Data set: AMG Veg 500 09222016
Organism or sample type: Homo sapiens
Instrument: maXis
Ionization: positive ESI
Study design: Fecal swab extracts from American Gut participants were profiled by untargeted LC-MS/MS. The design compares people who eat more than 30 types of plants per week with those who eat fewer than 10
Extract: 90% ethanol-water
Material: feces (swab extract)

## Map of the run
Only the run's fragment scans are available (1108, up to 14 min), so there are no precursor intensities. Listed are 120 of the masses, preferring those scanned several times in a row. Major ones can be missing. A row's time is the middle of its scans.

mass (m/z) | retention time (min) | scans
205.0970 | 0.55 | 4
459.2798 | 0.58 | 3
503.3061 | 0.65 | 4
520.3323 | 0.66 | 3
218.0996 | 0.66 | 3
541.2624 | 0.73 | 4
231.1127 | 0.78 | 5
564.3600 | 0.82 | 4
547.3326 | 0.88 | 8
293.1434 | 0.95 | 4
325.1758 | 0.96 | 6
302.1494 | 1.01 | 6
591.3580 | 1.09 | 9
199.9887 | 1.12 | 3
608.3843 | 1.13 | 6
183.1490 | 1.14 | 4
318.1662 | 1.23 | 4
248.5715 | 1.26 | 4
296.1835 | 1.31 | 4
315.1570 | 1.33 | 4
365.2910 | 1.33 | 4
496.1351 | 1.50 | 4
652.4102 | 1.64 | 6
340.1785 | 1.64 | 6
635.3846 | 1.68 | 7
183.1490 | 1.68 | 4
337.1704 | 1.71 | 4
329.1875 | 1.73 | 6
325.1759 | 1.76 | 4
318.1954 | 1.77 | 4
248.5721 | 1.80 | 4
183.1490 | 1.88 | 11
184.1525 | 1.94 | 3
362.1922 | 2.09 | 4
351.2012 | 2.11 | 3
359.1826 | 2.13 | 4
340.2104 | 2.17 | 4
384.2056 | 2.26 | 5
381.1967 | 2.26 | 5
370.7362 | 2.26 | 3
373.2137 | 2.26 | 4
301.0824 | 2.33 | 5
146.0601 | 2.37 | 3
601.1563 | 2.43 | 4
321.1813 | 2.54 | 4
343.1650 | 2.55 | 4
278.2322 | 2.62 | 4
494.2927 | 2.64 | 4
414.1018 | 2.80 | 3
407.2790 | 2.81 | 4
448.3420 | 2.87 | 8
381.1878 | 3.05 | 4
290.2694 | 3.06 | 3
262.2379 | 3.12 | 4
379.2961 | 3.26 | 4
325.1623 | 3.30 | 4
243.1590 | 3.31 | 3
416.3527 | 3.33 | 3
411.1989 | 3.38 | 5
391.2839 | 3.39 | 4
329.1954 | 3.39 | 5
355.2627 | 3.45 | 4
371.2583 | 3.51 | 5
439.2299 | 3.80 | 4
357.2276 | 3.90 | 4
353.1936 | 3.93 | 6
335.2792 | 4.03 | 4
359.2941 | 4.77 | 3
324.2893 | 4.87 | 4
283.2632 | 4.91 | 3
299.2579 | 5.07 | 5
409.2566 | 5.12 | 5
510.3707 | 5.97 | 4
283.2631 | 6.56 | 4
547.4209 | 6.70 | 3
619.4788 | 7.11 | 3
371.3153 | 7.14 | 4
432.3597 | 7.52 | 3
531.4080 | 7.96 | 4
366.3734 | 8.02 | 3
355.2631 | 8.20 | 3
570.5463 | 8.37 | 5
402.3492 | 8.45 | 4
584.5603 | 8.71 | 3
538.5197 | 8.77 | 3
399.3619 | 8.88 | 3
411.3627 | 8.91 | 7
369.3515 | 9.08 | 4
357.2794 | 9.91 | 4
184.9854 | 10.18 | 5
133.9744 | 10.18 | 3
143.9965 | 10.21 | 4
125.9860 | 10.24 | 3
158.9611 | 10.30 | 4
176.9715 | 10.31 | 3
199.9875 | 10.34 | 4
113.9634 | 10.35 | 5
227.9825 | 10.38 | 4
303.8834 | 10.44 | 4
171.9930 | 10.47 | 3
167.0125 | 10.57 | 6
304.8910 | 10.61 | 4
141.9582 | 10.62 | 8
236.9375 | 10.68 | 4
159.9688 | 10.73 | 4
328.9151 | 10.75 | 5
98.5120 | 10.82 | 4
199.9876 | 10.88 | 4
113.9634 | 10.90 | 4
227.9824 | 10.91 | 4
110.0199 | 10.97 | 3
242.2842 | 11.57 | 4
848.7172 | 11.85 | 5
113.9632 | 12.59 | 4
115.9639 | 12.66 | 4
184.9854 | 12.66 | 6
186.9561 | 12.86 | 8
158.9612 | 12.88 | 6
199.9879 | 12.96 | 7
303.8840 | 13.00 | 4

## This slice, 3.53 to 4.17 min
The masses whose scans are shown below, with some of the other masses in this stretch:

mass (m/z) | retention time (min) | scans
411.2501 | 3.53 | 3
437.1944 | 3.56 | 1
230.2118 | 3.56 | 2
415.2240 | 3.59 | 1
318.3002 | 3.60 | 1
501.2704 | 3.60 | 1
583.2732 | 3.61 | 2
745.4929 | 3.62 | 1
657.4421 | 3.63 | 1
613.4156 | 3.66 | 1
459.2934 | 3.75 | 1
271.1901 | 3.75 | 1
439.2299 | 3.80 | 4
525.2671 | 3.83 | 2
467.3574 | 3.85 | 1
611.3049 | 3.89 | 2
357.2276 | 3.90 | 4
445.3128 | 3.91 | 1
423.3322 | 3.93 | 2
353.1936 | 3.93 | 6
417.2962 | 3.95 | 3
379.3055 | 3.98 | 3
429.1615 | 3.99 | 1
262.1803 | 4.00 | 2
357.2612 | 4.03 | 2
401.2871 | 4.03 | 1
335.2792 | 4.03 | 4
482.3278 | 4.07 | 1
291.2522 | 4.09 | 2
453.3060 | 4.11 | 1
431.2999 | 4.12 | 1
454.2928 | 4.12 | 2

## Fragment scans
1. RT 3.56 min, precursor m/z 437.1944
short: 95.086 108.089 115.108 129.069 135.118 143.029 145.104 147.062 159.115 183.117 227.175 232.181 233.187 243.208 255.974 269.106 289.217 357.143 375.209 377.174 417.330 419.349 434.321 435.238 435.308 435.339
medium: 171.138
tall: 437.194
Best ion formula, uncertain: C24H30NaO6+. This scan alone may not settle the call.

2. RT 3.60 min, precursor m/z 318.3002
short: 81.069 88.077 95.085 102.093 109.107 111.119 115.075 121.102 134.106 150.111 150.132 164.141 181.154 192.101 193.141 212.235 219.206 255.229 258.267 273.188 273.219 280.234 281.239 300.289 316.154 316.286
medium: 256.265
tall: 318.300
Best ion formula, uncertain: C18H40NO3+.

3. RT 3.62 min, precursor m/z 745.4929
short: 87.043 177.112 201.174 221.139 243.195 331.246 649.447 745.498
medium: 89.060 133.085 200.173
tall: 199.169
[M+H]+ of C36H72O15; best candidate, uncertain: CCCCCCCCCC(=O)OCCOCCOCCOCCOCCOCCOCCOCCOCCOCCOCCOCCOCCO. (p = 0.68). Class: Fatty Acyls.
Structure candidates for C36H72O15 [M+H]+, most likely first:
- 68% CCCCCCCCCC(=O)OCCOCCOCCOCCOCCOCCOCCOCCOCCOCCOCCOCCOCCO
- 32% other
Peak formulas, by exact mass:
- m/z 89.060 C4H9O2+
- m/z 133.085 C6H13O3+
- m/z 177.112 C8H17O4+
- m/z 199.169 C12H23O2+
- m/z 745.498 C36H73O15+ precursor

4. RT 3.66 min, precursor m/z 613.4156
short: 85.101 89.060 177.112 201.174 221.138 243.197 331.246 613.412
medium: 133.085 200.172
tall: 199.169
[M+H]+ of C30H60O12; a weak lead is CCCCCCCCCC(=O)OCCOCCOCCOCCOCCOCCOCCOCCOCCOCCO or something close to it. (p = 0.51). Class: Fatty Acyls.
Structure candidates for C30H60O12 [M+H]+, most likely first:
- 40% CCCCCCCCCC(=O)OCCOCCOCCOCCOCCOCCOCCOCCOCCOCCO
- 60% other
Peak formulas, by exact mass:
- m/z 89.060 C4H9O2+
- m/z 133.085 C6H13O3+
- m/z 199.169 C12H23O2+
- m/z 613.412 C30H61O12+ precursor

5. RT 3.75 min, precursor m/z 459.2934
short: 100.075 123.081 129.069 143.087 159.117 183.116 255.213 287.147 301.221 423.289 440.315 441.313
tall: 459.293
Small ions: 159.117 C12H15+, 123.081 C8H11O+, 100.075 C5H10NO+. No confident formula. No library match.

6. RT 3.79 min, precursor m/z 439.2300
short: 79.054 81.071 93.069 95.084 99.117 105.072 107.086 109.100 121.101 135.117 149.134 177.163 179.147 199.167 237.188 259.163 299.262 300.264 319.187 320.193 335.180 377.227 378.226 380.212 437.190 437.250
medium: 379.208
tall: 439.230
Likely formula C21H36O8 ([M+Na]+, ion C21H36NaO8+). (p = 0.98).
Peak formulas, by exact mass:
- m/z 79.054 C6H7+
- m/z 81.071 C6H9+
- m/z 93.069 C7H9+
- m/z 107.086 C8H11+
- m/z 109.100 C8H13+
- m/z 121.101 C9H13+
- m/z 135.117 C10H15+
- m/z 177.163 C13H21+
- m/z 319.187 C17H28NaO4+ (loss of C4H8O4)
- m/z 379.208 C19H32NaO6+ (loss of C2H4O2)
- m/z 439.230 C21H36NaO8+ precursor

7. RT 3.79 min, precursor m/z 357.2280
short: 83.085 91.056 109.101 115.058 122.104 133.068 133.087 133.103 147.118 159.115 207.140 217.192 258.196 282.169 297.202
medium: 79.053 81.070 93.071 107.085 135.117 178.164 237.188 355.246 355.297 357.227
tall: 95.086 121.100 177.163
Likely formula C19H32O6 ([M+H]+, ion C19H33O6+). (p = 0.94).
Peak formulas, by exact mass:
- m/z 81.070 C6H9+
- m/z 83.085 C6H11+
- m/z 95.086 C7H11+
- m/z 107.085 C8H11+
- m/z 109.101 C8H13+
- m/z 121.100 C9H13+
- m/z 135.117 C10H15+
- m/z 177.163 C13H21+ (loss of C6H12O6)
- m/z 357.227 C19H33O6+ precursor

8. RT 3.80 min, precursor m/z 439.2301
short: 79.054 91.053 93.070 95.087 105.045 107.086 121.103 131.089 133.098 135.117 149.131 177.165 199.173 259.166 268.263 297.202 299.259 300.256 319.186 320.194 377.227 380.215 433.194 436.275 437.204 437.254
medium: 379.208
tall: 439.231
Likely formula C21H36O8 ([M+Na]+, ion C21H36NaO8+). (p = 0.98).
Peak formulas, by exact mass:
- m/z 79.054 C6H7+
- m/z 93.070 C7H9+
- m/z 107.086 C8H11+
- m/z 135.117 C10H15+
- m/z 259.166 C15H24NaO2+ (loss of C6H12O6)
- m/z 297.202 C15H30NaO4+ (loss of C6H6O4)
- m/z 299.259 C18H35O3+ (loss of C3HNaO5)
- m/z 319.186 C17H28NaO4+ (loss of C4H8O4)
- m/z 379.208 C19H32NaO6+ (loss of C2H4O2)
- m/z 439.231 C21H36NaO8+ precursor

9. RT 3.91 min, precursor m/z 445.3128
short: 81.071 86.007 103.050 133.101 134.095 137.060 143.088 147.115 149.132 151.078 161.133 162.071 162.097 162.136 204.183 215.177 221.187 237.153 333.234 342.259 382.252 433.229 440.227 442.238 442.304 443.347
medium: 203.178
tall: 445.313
Ion formula C22H46NaO7+; adduct and structure open. This ion alone may not settle the call.

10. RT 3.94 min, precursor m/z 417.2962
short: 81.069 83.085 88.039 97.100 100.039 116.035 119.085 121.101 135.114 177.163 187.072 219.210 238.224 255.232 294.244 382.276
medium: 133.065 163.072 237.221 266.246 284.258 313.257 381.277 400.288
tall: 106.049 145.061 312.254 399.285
Likely formula C21H40N2O6 ([M+H]+, ion C21H41N2O6+). (p = 0.98). Class: Carboxylic acids and derivatives.
Structure candidates for C21H40N2O6 [M+H]+, most likely first:
- 20% CCCCCCCCCCCCCC(O)CC(=O)NCC(=O)NC(CO)C(=O)O (in silico)
- 4% CC(C)CCCCCCCCCCC(O)CC(=O)NCC(=O)NC(CO)C(=O)O (in silico)
- 76% other
Peak formulas, by exact mass:
- m/z 81.069 C6H9+
- m/z 88.039 C3H6NO2+
- m/z 97.100 C7H13+
- m/z 106.049 C3H8NO3+
- m/z 116.035 C4H6NO3+
- m/z 119.085 C9H11+
- m/z 121.101 C9H13+
- m/z 133.065 C9H9O+
- m/z 145.061 C5H9N2O3+
- m/z 163.072 C5H11N2O4+
- m/z 219.210 C16H27+ (loss of C5H14N2O6)
- m/z 237.221 C16H29O+ (loss of C5H12N2O5)
- m/z 284.258 C17H34NO2+ (loss of C4H7NO4)
- m/z 312.254 C18H34NO3+ (loss of C3H7NO3)
- m/z 399.285 C21H39N2O5+ (loss of H2O)

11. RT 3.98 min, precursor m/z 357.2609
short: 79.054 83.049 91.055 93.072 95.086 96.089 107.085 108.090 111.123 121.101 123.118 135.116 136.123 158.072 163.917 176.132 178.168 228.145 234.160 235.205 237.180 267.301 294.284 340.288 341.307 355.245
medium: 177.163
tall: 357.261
[M+Na]+ of C18H38O5; a weak lead is 2-[2-[2-(2-decoxyethoxy)ethoxy]ethoxy]ethanol, CCCCCCCCCCOCCOCCOCCOCCO or something close to it. (p = 0.50). Class: Organooxygen compounds. This ion alone may not settle the call.
Peak formulas, by exact mass:
- m/z 79.054 C6H7+
- m/z 83.049 C5H7O+
- m/z 95.086 C7H11+
- m/z 107.085 C8H11+
- m/z 121.101 C9H13+
- m/z 135.116 C10H15+
- m/z 177.163 C13H21+
- m/z 235.205 C16H27O+
- m/z 357.261 C18H38NaO5+ precursor

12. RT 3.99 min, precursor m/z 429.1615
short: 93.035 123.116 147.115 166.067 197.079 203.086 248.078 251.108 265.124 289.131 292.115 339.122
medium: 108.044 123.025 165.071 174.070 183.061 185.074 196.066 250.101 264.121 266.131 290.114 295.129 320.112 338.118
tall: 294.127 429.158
Small ions: 123.116 C9H15+, 108.044 C6H6NO+. No confident formula. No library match.

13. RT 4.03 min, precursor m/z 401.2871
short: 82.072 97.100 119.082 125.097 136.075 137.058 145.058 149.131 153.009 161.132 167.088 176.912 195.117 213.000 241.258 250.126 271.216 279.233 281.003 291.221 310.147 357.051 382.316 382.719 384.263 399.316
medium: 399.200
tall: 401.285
Ion formula C20H42NaO6+; adduct and structure open. This ion alone may not settle the call.

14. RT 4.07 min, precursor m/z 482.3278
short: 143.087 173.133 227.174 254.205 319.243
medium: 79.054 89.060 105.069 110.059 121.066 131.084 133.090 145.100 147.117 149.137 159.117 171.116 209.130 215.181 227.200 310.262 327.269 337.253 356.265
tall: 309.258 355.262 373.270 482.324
Small ions: 173.133 C13H17+, 145.100 C11H13+, 105.069 C8H9+, 79.054 C6H7+. No confident formula. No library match.

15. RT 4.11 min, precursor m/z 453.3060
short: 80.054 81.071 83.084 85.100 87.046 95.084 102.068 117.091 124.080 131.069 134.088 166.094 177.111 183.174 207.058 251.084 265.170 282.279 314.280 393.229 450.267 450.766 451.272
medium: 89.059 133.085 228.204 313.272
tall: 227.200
Formula candidates: C22H45O9+, score 0.53; C23H41N4O5+, score 0.14. If right, neutral C22H44O9, [M+H]+. If C22H45O9+: peaks explained: 313.272 C19H37O3+, 227.200 C14H27O2+, 177.111 C8H17O4+, 133.085 C6H13O3+, 89.059 C4H9O2+, 85.100 C6H13+. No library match.

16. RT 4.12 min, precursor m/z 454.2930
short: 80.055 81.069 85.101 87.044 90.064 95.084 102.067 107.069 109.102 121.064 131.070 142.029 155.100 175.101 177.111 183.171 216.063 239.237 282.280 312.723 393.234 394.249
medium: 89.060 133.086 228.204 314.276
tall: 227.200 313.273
Lipid: LPE 16:0 (C21H44NO7P, [M+H]+).
Peak formulas, by exact mass:
- m/z 87.044 C4H7O2+
- m/z 89.060 C4H9O2+
- m/z 133.086 C6H13O3+
- m/z 177.111 C8H17O4+
- m/z 216.063 C5H15NO6P+
- m/z 227.200 C14H27O2+
- m/z 282.280 C18H36NO+ (loss of C3H9O6P)
- m/z 313.273 C19H37O3+ (loss of C2H8NO4P)

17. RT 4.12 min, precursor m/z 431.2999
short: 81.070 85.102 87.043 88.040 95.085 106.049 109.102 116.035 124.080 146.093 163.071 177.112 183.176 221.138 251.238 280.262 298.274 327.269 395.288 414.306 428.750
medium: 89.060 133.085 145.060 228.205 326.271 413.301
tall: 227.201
Likely formula C23H42O7 ([M+H]+, ion C23H43O7+). (p = 0.76).
Structure candidates, most likely first:
- 18% C=CC(=O)OCCOCCOCCOCCOC(=O)CCCCCCCCCCC as [M+H]+
- 6% CCCCCCCCCCCC(=O)OCCOCCOCCOCCOCCC(=O)O as [M+H-H2O]+
- 3% C#CCOCCOCCOCCOCCOCCOC(=O)CCCCCCCCC as [M+H]+
- 73% other
Peak formulas, by exact mass:
- m/z 89.060 C4H9O2+
- m/z 133.085 C6H13O3+
- m/z 177.112 C8H17O4+
- m/z 227.201 C14H27O2+

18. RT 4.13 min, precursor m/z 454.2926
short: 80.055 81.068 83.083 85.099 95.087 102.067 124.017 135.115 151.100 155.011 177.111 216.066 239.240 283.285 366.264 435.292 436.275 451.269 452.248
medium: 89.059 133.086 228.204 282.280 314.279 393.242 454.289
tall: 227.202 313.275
Level 3: LPE 16:0 | C21H44NO7P | [M+H]+.
Peak formulas, by exact mass:
- m/z 89.059 C4H9O2+
- m/z 133.086 C6H13O3+
- m/z 155.011 C3H8O5P+
- m/z 282.280 C18H36NO+ (loss of C3H9O6P)
- m/z 454.289 C21H45NO7P+ precursor

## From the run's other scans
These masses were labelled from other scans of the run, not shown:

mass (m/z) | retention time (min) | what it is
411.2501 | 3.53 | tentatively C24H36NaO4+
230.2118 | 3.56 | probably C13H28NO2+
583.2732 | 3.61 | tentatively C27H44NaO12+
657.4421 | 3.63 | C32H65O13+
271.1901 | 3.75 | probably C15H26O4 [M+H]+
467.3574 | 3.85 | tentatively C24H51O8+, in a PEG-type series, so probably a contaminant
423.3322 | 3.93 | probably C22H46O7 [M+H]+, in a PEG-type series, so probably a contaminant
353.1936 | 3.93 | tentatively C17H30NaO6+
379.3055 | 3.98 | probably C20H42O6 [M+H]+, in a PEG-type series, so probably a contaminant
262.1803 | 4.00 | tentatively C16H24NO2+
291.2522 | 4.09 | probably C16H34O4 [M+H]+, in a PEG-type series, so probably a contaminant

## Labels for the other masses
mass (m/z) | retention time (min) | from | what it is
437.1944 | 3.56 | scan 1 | tentatively C24H30NaO6+
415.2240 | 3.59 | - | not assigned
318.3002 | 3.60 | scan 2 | tentatively C18H40NO3+
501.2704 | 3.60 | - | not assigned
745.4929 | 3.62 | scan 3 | tentatively CCCCCCCCCC(=O)OCCOCCOCCOCCOCCOCCOCCOCCOCCOCCOCCOCCOCCO, C36H72O15 [M+H]+, usually a lab contaminant
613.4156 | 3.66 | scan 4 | tentatively CCCCCCCCCC(=O)OCCOCCOCCOCCOCCOCCOCCOCCOCCOCCO or an isomer, C30H60O12 [M+H]+, usually a lab contaminant
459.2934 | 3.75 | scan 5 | not assigned
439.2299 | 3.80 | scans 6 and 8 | probably C21H36O8 [M+Na]+
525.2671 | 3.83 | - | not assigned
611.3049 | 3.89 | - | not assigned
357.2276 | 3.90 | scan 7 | probably C19H32O6 [M+H]+
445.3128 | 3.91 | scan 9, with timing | probably [M+Na]+ of the molecule that gives 423.3322 (C22H46O7), in a PEG-type series, so probably a contaminant
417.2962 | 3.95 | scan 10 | probably C21H40N2O6 [M+H]+
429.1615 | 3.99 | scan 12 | not assigned
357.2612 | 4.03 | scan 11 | tentatively 2-[2-[2-(2-decoxyethoxy)ethoxy]ethoxy]ethanol or an isomer, C18H38O5 [M+Na]+, usually a lab contaminant
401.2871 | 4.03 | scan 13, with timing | probably [M+Na]+ of the molecule that gives 379.3055 (C20H42O6), in a PEG-type series, so probably a contaminant
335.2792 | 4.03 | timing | probably [M+H]+ of the molecule that gives 357.2612 (C18H38O5), usually a lab contaminant
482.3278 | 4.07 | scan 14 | not assigned
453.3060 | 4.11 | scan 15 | not assigned
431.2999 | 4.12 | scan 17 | probably C23H42O7 [M+H]+
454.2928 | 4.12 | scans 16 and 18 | LPE 16:0, C21H44NO7P [M+H]+

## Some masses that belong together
- At 3.93 min, 2 masses probably come from one molecule, C22H46O7, in a PEG-type series, so probably a contaminant: 423.3322 [M+H]+ and 445.3128 [M+Na]+.
- At 3.98 min, 2 masses probably come from one molecule, C20H42O6, in a PEG-type series, so probably a contaminant: 379.3055 [M+H]+ and 401.2871 [M+Na]+.
- At 4.03 min, 2 masses probably come from one molecule, tentatively 2-[2-[2-(2-decoxyethoxy)ethoxy]ethoxy]ethanol or an isomer (C18H38O5), usually a lab contaminant: 357.2612 [M+Na]+ and 335.2792 [M+H]+.